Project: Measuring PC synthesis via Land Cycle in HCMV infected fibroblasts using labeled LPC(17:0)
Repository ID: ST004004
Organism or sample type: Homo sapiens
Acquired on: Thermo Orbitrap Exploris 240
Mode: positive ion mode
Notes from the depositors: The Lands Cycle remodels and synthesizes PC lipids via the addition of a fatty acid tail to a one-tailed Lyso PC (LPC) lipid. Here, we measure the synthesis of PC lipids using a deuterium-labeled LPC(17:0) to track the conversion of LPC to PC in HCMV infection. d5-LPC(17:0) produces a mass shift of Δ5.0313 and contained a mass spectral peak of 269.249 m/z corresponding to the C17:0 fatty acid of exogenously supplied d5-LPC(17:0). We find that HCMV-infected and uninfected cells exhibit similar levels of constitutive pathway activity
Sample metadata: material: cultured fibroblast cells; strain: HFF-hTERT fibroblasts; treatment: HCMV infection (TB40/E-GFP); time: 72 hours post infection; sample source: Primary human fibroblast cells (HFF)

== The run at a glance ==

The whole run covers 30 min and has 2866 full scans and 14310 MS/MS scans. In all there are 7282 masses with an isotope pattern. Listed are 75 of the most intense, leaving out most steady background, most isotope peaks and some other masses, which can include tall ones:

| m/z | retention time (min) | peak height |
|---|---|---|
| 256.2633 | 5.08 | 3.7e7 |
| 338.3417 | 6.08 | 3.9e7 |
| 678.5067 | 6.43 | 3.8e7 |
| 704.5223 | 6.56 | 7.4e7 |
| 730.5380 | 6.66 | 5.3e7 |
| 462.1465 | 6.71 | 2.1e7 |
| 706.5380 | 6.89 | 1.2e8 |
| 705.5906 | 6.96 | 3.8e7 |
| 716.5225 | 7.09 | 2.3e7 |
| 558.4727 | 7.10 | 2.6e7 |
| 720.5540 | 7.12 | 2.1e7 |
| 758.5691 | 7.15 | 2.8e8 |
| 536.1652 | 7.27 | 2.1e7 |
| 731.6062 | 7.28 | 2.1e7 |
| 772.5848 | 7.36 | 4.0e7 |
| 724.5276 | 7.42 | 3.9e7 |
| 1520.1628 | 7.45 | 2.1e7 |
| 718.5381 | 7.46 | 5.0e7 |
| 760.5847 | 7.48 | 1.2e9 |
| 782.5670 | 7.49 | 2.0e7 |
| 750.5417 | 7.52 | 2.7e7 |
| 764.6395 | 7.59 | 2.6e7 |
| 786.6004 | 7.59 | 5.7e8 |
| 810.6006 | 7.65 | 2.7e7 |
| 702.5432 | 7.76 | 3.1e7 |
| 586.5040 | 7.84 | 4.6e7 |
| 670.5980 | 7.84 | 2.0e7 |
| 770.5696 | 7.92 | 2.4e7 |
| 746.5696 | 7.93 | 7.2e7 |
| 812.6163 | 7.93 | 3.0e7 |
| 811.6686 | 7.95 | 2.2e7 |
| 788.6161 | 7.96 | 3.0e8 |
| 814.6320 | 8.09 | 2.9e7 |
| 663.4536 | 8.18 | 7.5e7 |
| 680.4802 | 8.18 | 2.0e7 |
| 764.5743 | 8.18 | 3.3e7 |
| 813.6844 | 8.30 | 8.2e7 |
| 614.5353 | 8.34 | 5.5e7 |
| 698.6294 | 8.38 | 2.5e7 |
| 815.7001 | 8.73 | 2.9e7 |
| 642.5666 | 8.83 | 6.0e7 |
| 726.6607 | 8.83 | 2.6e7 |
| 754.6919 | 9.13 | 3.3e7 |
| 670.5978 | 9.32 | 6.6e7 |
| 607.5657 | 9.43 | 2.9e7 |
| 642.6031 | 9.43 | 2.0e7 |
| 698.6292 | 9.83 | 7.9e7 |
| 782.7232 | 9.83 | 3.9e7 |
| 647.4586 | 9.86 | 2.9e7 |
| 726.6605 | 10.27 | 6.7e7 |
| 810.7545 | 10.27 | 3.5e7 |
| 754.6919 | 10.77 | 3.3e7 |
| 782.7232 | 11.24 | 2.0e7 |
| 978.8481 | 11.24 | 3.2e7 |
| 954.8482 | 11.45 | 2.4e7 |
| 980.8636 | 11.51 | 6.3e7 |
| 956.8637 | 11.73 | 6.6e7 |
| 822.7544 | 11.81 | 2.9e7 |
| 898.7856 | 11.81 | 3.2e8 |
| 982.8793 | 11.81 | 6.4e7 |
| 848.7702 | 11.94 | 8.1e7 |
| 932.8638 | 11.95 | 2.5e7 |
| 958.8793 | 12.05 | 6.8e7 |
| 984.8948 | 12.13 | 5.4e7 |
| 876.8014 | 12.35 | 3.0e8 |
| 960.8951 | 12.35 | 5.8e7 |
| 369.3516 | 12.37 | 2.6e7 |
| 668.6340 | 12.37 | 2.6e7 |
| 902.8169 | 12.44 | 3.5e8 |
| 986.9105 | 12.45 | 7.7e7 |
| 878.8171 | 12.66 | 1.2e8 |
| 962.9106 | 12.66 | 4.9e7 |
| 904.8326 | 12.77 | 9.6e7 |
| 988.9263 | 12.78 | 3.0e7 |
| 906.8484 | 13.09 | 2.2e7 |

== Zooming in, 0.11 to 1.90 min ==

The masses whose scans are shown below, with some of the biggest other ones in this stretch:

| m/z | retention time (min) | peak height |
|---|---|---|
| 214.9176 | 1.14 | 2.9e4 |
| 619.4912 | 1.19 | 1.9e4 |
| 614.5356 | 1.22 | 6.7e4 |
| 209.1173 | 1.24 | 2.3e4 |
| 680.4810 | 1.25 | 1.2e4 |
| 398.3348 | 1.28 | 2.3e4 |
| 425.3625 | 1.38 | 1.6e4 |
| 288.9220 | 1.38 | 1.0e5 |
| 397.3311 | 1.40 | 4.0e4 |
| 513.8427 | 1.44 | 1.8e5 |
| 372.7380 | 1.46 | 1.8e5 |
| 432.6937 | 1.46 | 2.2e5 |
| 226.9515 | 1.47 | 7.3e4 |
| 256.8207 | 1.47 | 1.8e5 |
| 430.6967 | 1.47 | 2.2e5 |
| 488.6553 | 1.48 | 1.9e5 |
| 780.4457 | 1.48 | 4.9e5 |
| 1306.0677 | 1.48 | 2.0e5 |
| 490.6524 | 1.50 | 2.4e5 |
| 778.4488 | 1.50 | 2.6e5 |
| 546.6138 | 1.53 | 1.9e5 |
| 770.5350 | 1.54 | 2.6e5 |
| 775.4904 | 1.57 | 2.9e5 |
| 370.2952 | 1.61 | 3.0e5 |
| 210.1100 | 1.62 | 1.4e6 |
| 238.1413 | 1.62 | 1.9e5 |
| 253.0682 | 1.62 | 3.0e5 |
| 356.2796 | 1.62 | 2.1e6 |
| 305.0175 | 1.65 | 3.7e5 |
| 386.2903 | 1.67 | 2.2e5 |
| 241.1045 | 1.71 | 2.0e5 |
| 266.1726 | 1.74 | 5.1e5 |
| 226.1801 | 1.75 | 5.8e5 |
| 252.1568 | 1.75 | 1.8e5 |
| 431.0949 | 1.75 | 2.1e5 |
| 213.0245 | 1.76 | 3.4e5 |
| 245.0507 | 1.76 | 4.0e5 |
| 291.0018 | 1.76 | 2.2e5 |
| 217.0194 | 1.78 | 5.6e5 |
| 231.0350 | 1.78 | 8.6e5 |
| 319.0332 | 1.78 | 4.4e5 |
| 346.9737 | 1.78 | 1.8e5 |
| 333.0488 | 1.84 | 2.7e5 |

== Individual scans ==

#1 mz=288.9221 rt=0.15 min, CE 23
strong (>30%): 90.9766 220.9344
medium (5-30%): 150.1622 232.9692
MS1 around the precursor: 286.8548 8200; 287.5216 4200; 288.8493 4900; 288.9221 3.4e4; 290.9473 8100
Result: Reads as inorganic or metal-containing ion.

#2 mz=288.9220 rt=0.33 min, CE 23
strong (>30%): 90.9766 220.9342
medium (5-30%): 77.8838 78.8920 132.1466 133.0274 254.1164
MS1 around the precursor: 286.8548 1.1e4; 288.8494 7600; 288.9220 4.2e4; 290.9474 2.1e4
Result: Reads as inorganic or metal-containing ion.

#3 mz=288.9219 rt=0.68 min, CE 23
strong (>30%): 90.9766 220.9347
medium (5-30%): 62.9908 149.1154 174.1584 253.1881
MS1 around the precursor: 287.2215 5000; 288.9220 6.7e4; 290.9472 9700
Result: Reads as inorganic or metal-containing ion. A better scan would help confirm this.

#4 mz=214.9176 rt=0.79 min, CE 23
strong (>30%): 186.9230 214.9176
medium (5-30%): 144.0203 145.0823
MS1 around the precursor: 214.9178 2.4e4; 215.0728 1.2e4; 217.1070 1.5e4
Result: Reads as inorganic or metal-containing ion. A better scan would help confirm this.

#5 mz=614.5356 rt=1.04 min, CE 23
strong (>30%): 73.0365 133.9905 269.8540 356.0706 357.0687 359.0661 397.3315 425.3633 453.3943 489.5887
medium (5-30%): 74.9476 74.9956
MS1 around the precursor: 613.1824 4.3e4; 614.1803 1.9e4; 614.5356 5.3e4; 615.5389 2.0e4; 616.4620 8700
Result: Best ion formula, uncertain: C36H72NO6+. A better scan would help confirm this. Much of the strong signal is not assigned to this ion.

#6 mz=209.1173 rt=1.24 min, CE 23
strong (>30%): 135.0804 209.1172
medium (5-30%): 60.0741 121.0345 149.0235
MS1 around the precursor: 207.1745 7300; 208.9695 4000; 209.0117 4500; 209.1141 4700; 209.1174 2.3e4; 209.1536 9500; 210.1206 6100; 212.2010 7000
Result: Composition C12H17O3+; not identified further.
Annotated peaks: 135.0804: C9H11O+ loss of C3H6O2; 209.1172: precursor

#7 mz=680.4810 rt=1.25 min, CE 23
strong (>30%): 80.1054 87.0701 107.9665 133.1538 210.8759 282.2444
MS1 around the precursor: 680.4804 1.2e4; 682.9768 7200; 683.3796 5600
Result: Best ion formula, uncertain: C42H67NO4P+. This ion alone may not settle the call. Much of the strong signal is not assigned to this ion.

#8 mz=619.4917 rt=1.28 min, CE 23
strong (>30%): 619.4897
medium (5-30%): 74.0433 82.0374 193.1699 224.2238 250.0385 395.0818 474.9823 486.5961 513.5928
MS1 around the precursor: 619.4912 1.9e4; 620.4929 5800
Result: Best ion formula, uncertain: C36H68NaO6+. This ion alone may not settle the call.

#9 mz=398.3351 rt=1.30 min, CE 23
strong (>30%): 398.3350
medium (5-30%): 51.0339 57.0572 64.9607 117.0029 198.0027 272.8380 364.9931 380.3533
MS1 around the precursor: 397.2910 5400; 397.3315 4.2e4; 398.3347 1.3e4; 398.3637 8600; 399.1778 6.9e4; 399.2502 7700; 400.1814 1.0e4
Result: Best ion formula, uncertain: C24H45O4+. What was isolated is the M+1 isotope of that ion.

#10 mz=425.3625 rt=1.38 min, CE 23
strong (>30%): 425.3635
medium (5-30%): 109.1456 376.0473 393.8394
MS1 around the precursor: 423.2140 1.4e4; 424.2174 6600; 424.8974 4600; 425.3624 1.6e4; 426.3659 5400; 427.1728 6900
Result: Best ion formula, uncertain: C26H49O4+. May be an in-source fragment.

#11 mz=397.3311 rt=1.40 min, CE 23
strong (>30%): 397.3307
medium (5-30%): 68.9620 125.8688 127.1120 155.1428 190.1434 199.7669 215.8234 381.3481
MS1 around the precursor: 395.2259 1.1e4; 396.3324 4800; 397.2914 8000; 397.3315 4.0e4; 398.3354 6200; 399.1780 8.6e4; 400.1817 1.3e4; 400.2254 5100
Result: Best ion formula, uncertain: C24H45O4+. A better scan would help confirm this.

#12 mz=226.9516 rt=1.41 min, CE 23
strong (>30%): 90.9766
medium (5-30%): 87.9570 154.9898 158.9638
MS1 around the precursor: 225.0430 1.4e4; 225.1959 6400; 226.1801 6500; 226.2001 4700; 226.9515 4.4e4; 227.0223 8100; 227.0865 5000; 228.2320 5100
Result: Reads as salt cluster ion.

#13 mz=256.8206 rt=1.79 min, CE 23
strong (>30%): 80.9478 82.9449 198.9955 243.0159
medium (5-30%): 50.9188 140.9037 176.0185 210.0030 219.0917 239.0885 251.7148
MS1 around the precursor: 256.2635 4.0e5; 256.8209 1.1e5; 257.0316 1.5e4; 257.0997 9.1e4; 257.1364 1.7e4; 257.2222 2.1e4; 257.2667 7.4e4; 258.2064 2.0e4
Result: Reads as inorganic or metal-containing ion. A better scan would help confirm this. The spectrum may be mixed.

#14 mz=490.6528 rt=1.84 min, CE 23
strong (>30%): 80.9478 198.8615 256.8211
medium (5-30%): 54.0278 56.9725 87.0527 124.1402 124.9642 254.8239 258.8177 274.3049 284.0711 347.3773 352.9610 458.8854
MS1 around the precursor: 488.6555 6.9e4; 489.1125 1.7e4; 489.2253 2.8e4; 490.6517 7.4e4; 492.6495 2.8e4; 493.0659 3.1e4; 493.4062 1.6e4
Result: Reads as inorganic or metal-containing ion.

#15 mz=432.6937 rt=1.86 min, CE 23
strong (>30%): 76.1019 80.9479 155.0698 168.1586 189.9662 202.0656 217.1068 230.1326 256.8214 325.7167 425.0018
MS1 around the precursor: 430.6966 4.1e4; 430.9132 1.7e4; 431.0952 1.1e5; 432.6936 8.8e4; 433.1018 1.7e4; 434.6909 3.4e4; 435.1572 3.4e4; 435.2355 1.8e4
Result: Reads as inorganic or metal-containing ion. A better scan would help confirm this.

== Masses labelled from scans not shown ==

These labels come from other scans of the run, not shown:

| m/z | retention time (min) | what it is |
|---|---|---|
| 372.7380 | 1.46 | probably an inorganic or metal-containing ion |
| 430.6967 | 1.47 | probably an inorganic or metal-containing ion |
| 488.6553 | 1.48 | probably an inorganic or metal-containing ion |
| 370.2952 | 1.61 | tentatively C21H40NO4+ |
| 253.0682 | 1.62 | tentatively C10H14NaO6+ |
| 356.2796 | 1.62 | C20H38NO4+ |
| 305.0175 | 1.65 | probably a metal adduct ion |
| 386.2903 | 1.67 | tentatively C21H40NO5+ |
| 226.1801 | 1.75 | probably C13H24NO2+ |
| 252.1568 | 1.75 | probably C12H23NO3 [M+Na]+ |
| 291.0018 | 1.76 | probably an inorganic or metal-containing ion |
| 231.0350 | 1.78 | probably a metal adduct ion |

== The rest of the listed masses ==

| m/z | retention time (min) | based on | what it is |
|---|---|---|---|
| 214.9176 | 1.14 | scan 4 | probably an inorganic or metal-containing ion |
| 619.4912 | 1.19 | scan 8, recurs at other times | tentatively C36H68NaO6+ (perhaps background, or a peak's tail) |
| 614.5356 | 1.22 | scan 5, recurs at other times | tentatively C36H72NO6+ (the spectrum may be mixed) (perhaps background, or a peak's tail) |
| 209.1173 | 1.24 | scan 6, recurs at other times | C12H17O3+ (perhaps background, or a peak's tail) |
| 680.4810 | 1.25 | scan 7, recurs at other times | tentatively C42H67NO4P+ (the spectrum may be mixed) (perhaps background, or a peak's tail) |
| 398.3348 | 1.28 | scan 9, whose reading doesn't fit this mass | unassigned |
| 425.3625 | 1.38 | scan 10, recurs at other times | tentatively C26H49O4+ (perhaps background, or a peak's tail) |
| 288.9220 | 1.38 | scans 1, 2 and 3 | probably an inorganic or metal-containing ion |
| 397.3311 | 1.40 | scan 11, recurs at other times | tentatively C24H45O4+ (perhaps background, or a peak's tail) |
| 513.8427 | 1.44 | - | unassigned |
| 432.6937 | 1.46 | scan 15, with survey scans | probably an isotope peak of 430.6967 |
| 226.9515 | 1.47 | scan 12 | probably a salt cluster ion |
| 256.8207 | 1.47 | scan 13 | probably an inorganic or metal-containing ion |
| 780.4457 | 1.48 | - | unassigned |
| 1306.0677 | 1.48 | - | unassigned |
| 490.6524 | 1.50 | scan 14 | probably an inorganic or metal-containing ion |
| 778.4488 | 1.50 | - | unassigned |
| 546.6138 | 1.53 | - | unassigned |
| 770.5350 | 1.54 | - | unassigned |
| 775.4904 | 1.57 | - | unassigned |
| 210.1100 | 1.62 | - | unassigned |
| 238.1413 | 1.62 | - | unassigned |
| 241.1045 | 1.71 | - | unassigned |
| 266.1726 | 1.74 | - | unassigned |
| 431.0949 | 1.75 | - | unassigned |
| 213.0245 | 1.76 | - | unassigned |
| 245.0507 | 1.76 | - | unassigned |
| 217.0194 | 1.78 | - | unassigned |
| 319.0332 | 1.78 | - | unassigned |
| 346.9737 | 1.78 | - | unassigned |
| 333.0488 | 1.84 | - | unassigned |